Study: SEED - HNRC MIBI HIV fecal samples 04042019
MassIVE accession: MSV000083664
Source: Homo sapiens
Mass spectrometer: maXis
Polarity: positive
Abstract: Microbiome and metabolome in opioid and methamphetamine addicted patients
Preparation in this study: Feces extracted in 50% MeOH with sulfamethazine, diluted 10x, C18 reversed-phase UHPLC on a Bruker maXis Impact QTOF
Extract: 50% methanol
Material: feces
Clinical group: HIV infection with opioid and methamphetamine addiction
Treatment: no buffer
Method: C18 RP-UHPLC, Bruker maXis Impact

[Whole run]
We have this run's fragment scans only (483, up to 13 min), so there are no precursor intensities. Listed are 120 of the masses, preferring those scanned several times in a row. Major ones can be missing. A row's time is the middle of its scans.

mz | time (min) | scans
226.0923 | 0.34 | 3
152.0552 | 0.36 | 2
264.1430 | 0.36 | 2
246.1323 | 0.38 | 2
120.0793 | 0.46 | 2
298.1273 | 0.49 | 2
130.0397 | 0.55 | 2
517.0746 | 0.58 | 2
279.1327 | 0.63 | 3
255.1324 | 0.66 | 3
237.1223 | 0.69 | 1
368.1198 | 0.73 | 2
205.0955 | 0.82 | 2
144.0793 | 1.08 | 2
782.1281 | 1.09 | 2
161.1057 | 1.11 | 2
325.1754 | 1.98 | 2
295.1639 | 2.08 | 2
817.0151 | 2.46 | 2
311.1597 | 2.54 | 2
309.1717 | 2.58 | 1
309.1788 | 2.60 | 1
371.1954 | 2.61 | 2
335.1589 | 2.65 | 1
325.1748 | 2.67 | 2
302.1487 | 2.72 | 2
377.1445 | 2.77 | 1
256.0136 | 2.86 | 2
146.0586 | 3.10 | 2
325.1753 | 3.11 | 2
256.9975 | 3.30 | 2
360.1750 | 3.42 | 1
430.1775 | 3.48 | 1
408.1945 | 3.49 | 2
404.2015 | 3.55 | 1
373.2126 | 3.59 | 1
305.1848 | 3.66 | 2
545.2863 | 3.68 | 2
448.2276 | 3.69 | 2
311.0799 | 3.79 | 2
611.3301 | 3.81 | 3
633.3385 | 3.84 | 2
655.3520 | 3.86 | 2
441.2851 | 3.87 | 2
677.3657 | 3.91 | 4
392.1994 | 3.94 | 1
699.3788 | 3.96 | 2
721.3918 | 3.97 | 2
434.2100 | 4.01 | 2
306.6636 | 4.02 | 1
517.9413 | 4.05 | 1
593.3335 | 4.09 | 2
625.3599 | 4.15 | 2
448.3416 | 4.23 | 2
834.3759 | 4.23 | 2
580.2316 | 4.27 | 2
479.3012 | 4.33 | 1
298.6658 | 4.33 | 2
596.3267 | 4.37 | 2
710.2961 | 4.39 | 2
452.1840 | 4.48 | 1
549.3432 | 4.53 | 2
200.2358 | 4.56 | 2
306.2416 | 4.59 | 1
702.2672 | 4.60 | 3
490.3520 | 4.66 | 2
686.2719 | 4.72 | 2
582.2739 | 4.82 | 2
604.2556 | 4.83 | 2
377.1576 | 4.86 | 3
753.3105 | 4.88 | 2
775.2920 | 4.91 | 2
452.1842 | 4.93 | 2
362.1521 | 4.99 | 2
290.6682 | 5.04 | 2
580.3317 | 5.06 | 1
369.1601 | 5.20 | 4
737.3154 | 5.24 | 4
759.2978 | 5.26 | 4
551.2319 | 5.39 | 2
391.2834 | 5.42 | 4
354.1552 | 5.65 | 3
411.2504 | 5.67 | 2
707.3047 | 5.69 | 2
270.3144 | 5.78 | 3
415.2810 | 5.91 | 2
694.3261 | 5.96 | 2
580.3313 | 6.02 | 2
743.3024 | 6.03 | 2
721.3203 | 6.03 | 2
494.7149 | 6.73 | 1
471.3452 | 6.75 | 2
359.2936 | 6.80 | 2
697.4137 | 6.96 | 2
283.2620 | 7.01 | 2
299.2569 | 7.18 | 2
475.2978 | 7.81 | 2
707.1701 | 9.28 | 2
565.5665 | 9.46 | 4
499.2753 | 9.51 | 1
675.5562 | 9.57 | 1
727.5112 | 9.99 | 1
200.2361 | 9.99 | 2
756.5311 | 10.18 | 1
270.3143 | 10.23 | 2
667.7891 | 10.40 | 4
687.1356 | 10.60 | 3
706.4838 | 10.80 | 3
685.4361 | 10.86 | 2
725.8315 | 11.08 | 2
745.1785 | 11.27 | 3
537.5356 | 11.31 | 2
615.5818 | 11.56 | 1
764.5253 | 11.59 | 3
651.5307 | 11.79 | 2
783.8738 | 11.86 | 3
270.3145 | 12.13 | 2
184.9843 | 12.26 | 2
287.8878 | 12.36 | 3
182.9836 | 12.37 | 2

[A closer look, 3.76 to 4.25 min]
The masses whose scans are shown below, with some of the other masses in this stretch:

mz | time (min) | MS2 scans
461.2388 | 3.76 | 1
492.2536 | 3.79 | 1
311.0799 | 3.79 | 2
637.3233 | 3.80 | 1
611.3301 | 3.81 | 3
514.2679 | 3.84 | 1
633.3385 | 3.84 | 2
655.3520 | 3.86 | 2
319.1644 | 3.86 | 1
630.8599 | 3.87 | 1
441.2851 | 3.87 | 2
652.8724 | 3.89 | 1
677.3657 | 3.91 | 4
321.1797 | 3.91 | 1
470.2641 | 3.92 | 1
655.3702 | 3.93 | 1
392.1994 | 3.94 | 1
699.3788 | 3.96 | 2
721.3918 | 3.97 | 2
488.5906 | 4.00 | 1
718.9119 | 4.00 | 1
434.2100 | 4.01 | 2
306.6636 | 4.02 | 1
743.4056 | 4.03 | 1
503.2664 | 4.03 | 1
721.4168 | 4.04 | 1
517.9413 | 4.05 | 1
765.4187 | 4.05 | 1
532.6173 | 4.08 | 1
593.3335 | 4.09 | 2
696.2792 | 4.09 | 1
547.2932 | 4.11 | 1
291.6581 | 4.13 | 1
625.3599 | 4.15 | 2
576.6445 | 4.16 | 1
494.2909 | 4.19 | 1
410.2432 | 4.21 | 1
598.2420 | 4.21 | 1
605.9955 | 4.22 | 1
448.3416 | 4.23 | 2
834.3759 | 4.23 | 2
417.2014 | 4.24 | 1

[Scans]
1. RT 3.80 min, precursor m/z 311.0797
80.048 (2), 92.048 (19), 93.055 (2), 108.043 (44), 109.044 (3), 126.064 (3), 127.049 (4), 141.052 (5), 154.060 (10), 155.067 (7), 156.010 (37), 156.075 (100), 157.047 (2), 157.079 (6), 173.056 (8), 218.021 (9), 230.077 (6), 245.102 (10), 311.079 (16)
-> Likely Sulfadimethoxine, COc1cc(NS(=O)(=O)c2ccc(N)cc2)nc(OC)n1 (C12H14N4O4S, [M+H]+).
Annotated peaks: 92.048 C6H6N+ | 108.043 C6H6NO+ | 127.049 C5H7N2O2+ | 154.060 C6H8N3O2+ | 156.010 C6H6NO2S+ | 156.075 C6H10N3O2+ | 218.021 C6H8N3O4S+ (C6H7N lost) | 245.102 C12H13N4O2+ (H2O2S lost) | 311.079 C12H15N4O4S+ (precursor)
Chance of each structure for C12H14N4O4S [M+H]+: Sulfadimethoxine, COc1cc(NS(=O)(=O)c2ccc(N)cc2)nc(OC)n1 0.79 | sulphamoprine, COc1cc(OC)nc(NS(=O)(=O)c2ccc(N)cc2)n1 0.09 | Sulfadoxine, COc1ncnc(NS(=O)(=O)c2ccc(N)cc2)c1OC 0.05 | other 0.07

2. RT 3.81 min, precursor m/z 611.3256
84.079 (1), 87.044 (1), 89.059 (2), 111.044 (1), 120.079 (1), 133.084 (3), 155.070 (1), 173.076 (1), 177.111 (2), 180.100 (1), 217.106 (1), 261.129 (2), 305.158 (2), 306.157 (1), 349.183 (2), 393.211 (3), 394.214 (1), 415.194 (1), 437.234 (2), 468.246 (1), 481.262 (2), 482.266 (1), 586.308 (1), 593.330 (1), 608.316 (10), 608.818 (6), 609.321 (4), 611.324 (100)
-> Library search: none. No confident formula. By mass alone: 111.044 C6H7O2+, 89.059 C4H9O2+, 87.044 C4H7O2+, 84.079 C5H10N+.

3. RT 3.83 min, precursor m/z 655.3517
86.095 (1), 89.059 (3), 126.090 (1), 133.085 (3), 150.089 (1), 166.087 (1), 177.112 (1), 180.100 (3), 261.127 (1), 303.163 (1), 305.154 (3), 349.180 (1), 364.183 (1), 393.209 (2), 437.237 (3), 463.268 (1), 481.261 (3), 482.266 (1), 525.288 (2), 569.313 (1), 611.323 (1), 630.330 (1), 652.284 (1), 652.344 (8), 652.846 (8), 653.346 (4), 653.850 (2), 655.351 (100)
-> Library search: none. No confident formula. By mass alone: 89.059 C4H9O2+, 86.095 C5H12N+.

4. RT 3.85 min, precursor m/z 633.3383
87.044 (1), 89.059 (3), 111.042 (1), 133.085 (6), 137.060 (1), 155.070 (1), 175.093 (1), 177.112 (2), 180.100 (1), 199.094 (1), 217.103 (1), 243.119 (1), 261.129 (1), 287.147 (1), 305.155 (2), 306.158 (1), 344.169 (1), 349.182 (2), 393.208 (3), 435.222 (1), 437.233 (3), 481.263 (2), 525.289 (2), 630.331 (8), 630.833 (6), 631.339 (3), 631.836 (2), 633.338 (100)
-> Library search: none. No confident formula. By mass alone: 89.059 C4H9O2+, 87.044 C4H7O2+.

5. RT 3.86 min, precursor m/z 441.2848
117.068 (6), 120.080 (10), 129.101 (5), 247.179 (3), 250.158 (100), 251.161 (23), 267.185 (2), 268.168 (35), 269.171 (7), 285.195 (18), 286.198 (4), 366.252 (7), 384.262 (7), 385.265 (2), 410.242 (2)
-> C25H37N4O3+; most likely C25H36N4O3 as [M+H]+. No structure assigned. Likely class: Carboxylic acids and derivatives.
Annotated peaks: 117.068 C9H9+ | 120.080 C8H10N+ | 129.101 C6H13N2O+ | 250.158 C18H20N+ | 268.168 C18H22NO+ | 285.195 C18H25N2O+ | 366.252 C23H32N3O+ (C2H5NO2 lost) | 384.262 C23H34N3O2+ (C2H3NO lost)
Chance of each structure for C25H36N4O3 [M+H]+: CNC(=O)NC(C(=O)NC(Cc1ccccc1)CC(O)C(N)Cc1ccccc1)C(C)C (in silico) 0.17 | other 0.83

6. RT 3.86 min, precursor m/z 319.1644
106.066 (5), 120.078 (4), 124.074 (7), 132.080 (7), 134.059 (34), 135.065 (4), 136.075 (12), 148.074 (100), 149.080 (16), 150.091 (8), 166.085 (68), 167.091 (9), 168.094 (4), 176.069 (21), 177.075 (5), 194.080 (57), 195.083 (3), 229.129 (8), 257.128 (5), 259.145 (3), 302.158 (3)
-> C17H23N2O4+; most likely C17H22N2O4 as [M+H]+. No structure assigned.
Annotated peaks: 106.066 C7H8N+ | 120.078 C8H10N+ | 124.074 C7H10NO+ | 132.080 C9H10N+ | 134.059 C8H8NO+ | 136.075 C8H10NO+ | 148.074 C9H10NO+ | 150.091 C9H12NO+ | 166.085 C9H12NO2+ | 176.069 C10H10NO2+ | 194.080 C10H12NO3+ | 257.128 C15H17N2O2+ (C2H6O2 lost)

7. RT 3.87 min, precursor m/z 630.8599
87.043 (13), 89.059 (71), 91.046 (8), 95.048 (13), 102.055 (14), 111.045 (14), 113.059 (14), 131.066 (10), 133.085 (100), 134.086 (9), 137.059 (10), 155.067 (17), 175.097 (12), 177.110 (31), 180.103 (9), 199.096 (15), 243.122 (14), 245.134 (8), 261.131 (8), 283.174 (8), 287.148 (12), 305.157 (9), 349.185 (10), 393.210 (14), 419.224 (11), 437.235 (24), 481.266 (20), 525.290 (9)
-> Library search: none. No confident formula. By mass alone: 102.055 C4H8NO2+, 89.059 C4H9O2+, 87.043 C4H7O2+.

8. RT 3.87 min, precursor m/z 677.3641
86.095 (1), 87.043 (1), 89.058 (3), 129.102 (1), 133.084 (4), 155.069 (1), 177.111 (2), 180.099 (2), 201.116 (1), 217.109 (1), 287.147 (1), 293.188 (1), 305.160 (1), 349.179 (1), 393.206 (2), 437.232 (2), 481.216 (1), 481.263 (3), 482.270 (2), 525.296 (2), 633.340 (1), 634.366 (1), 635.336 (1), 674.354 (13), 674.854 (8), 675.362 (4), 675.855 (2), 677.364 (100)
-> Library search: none. No confident formula. By mass alone: 89.058 C4H9O2+, 87.043 C4H7O2+, 86.095 C5H12N+.

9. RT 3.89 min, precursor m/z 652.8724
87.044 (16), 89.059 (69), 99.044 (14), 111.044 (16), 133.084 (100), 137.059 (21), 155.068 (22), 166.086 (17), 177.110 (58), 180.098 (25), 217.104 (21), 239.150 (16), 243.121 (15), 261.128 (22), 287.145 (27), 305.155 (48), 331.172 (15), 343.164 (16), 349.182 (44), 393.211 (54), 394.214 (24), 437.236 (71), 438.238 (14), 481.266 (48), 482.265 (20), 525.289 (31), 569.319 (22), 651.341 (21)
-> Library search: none. No confident formula. By mass alone: 89.059 C4H9O2+, 87.044 C4H7O2+.

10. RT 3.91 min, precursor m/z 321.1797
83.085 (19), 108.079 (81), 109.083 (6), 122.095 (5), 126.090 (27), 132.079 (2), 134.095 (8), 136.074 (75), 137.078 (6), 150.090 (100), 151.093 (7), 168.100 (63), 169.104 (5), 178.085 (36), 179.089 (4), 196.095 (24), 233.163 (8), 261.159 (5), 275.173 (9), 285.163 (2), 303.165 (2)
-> Ion formula probably C17H25N2O4+. This ion alone may not settle the call.
Annotated peaks: 83.085 C6H11+ | 108.079 C7H10N+ | 122.095 C8H12N+ | 126.090 C7H12NO+ | 134.095 C9H12N+ | 136.074 C8H10NO+ | 150.090 C9H12NO+ | 168.100 C9H14NO2+ | 178.085 C10H12NO2+ | 196.095 C10H14NO3+ | 233.163 C14H21N2O+ (C3H4O3 lost) | 261.159 C15H21N2O2+ (C2H4O2 lost) | 275.173 C16H23N2O2+ (CH2O2 lost)

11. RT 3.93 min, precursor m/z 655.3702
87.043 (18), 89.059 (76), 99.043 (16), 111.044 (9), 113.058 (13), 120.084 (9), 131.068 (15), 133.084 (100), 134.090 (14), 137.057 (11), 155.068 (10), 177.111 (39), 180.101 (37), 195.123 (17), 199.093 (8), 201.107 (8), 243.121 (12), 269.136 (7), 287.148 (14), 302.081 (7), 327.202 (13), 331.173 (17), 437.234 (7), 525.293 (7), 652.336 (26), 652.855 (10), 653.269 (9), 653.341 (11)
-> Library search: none. No confident formula. By mass alone: 89.059 C4H9O2+, 87.043 C4H7O2+.

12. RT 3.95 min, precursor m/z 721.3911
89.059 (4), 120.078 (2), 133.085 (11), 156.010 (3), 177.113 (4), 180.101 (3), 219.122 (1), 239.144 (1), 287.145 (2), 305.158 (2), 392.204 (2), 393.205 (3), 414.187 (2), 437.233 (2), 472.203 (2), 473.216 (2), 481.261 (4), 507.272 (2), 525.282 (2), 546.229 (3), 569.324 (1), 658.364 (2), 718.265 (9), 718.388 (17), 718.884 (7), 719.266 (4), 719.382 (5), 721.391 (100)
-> Ion formula probably C43H53N4O6+. A better scan would help confirm this.
Annotated peaks: 180.101 C10H14NO2+ | 239.144 C10H23O6+ | 305.158 C15H21N4O3+ | 414.187 C23H28NO6+ | 472.203 C29H30NO5+ | 546.229 C34H32N3O4+ | 721.391 C43H53N4O6+ (precursor)

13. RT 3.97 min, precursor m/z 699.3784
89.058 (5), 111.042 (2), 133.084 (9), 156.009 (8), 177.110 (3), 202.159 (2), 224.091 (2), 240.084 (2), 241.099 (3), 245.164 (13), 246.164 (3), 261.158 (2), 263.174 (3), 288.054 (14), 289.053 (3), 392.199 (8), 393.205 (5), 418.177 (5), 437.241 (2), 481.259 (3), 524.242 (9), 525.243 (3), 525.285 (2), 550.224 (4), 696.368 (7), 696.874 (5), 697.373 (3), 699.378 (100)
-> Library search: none. No confident formula. By mass alone: 89.058 C4H9O2+.

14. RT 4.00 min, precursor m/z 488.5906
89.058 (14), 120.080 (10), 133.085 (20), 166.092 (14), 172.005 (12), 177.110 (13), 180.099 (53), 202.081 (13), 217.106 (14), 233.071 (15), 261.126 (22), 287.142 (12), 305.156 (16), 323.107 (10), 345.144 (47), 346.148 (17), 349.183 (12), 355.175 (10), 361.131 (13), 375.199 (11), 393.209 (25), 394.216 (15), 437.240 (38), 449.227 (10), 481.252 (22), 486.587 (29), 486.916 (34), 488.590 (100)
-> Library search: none. No confident formula. By mass alone: 120.080 C8H10N+, 89.058 C4H9O2+.

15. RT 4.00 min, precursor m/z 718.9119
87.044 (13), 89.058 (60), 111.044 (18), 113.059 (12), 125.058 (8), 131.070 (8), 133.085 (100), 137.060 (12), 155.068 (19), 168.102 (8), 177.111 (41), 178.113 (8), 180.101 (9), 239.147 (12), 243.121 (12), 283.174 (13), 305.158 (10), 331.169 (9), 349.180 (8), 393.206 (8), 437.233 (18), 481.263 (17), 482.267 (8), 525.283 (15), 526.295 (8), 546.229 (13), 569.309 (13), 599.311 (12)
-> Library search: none. No confident formula. By mass alone: 89.058 C4H9O2+, 87.044 C4H7O2+.

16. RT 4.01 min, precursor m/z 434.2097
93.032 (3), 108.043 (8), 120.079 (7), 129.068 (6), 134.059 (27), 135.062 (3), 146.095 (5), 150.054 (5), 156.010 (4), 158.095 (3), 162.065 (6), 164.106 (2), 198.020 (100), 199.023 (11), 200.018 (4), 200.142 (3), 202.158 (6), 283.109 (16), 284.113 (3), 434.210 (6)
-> Likely CC(=O)Nc1ccc(S(=O)(=O)N(CC(C)C)CC(O)C(N)Cc2ccccc2)cc1 (C22H31N3O4S, [M+H]+).
Annotated peaks: 108.043 C6H6NO+ | 120.079 C8H10N+ | 129.068 C10H9+ | 134.059 C8H8NO+ | 146.095 C10H12N+ | 150.054 C8H8NO2+ | 156.010 C6H6NO2S+ | 162.065 C8H8N3O+ | 198.020 C8H8NO3S+ | 202.158 C14H20N+ | 434.210 C22H32N3O4S+ (precursor)
Chance of each structure for C22H31N3O4S [M+H]+: CC(=O)Nc1ccc(S(=O)(=O)N(CC(C)C)CC(O)C(N)Cc2ccccc2)cc1 0.77 | other 0.23

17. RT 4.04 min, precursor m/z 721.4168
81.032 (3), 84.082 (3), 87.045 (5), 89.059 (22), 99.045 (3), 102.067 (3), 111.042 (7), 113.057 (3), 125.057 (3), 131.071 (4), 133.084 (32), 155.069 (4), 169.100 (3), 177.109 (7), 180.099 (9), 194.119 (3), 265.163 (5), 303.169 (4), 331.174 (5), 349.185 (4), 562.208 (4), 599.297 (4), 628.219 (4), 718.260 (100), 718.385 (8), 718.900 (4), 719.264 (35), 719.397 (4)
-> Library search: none. No confident formula. By mass alone: 89.059 C4H9O2+, 87.045 C4H7O2+.

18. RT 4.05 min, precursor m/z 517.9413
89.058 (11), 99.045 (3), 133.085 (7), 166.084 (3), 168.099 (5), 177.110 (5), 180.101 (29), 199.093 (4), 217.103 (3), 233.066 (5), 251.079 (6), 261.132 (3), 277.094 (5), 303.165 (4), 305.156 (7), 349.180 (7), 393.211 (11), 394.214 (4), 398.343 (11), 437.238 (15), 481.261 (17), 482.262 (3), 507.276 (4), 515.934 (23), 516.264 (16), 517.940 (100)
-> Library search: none. No confident formula. By mass alone: 99.045 C5H7O2+, 89.058 C4H9O2+.

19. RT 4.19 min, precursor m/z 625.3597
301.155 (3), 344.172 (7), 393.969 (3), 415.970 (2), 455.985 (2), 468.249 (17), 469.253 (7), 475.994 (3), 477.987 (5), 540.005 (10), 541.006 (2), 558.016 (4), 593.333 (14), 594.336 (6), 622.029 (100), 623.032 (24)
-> The ion is C34H49N4O7+. A better scan would help confirm this. Some main peaks are unassigned, so the spectrum may be mixed.

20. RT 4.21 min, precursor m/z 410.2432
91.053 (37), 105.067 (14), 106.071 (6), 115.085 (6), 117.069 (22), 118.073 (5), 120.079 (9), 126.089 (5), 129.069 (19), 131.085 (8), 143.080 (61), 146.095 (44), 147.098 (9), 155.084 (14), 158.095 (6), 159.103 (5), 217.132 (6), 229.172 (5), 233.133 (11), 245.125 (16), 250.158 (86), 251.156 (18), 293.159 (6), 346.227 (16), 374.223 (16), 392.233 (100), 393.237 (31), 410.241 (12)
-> C24H32N3O3+; most likely C24H31N3O3 as [M+H]+. No structure assigned.
Annotated peaks: 91.053 C7H7+ | 105.067 C8H9+ | 115.085 C5H11N2O+ | 117.069 C9H9+ | 120.079 C8H10N+ | 126.089 C7H12NO+ | 129.069 C10H9+ | 131.085 C10H11+ | 143.080 C6H11N2O2+ | 146.095 C10H12N+ | 155.084 C12H11+ | 158.095 C11H12N+ | 217.132 C13H17N2O+ | 245.125 C14H17N2O2+ | 250.158 C18H20N+ | 293.159 C19H21N2O+ | 346.227 C23H28N3+ (CH2O2 + H2O lost) | 374.223 C24H28N3O+ (2 H2O lost) | 392.233 C24H30N3O2+ (H2O lost) | 410.241 C24H32N3O3+ (precursor)

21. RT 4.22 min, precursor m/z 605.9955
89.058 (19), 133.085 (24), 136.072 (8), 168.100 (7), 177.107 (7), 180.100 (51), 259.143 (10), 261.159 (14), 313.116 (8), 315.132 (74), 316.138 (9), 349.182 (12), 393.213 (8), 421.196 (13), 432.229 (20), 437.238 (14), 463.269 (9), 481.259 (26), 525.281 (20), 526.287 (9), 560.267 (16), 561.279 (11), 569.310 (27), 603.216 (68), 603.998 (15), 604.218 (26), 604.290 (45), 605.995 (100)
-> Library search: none. No confident formula. By mass alone: 89.058 C4H9O2+.

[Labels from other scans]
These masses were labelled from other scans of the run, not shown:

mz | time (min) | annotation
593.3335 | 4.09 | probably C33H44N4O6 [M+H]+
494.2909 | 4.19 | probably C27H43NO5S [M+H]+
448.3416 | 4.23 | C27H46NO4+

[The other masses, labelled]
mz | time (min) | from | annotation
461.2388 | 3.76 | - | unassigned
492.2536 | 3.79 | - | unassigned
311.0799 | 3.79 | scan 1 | likely Sulfadimethoxine, C12H14N4O4S [M+H]+, often an added standard
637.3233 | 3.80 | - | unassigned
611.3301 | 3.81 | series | likely an ethoxylated polymer, in a series with steps of C2H4O
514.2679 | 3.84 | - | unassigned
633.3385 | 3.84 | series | likely an ethoxylated polymer, in a series with steps of C2H4O
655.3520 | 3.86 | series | likely an ethoxylated polymer, in a series with steps of C2H4O
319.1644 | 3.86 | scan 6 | probably C17H22N2O4 [M+H]+
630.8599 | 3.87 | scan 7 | unassigned
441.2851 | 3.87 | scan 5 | probably C25H36N4O3 [M+H]+
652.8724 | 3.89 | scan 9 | unassigned
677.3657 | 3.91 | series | likely an ethoxylated polymer, in a series with steps of C2H4O
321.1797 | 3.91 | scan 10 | tentatively C17H25N2O4+
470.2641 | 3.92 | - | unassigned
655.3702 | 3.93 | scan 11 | unassigned
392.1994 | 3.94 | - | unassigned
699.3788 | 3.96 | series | likely an ethoxylated polymer, in a series with steps of C2H4O
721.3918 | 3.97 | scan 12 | tentatively C43H53N4O6+
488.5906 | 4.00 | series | likely an ethoxylated polymer, in a series with steps of C2H4O
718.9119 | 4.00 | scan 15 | unassigned
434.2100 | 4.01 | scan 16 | likely CC(=O)Nc1ccc(S(=O)(=O)N(CC(C)C)CC(O)C(N)Cc2ccccc2)cc1, C22H31N3O4S [M+H]+
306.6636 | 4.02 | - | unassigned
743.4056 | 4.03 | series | likely an ethoxylated polymer, in a series with steps of C2H4O
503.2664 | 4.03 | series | likely an ethoxylated polymer, in a series with steps of C2H4O
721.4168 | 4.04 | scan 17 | unassigned
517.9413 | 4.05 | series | likely an ethoxylated polymer, in a series with steps of C2H4O
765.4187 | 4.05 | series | likely an ethoxylated polymer, in a series with steps of C2H4O
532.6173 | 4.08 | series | likely an ethoxylated polymer, in a series with steps of C2H4O
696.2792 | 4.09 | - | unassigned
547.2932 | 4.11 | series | likely an ethoxylated polymer, in a series with steps of C2H4O
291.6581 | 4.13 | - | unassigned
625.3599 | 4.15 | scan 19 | probably C34H49N4O7+ (the spectrum may be mixed)
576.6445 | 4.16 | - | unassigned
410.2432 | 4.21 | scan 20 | probably C24H31N3O3 [M+H]+
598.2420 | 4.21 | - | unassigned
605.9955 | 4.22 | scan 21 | unassigned
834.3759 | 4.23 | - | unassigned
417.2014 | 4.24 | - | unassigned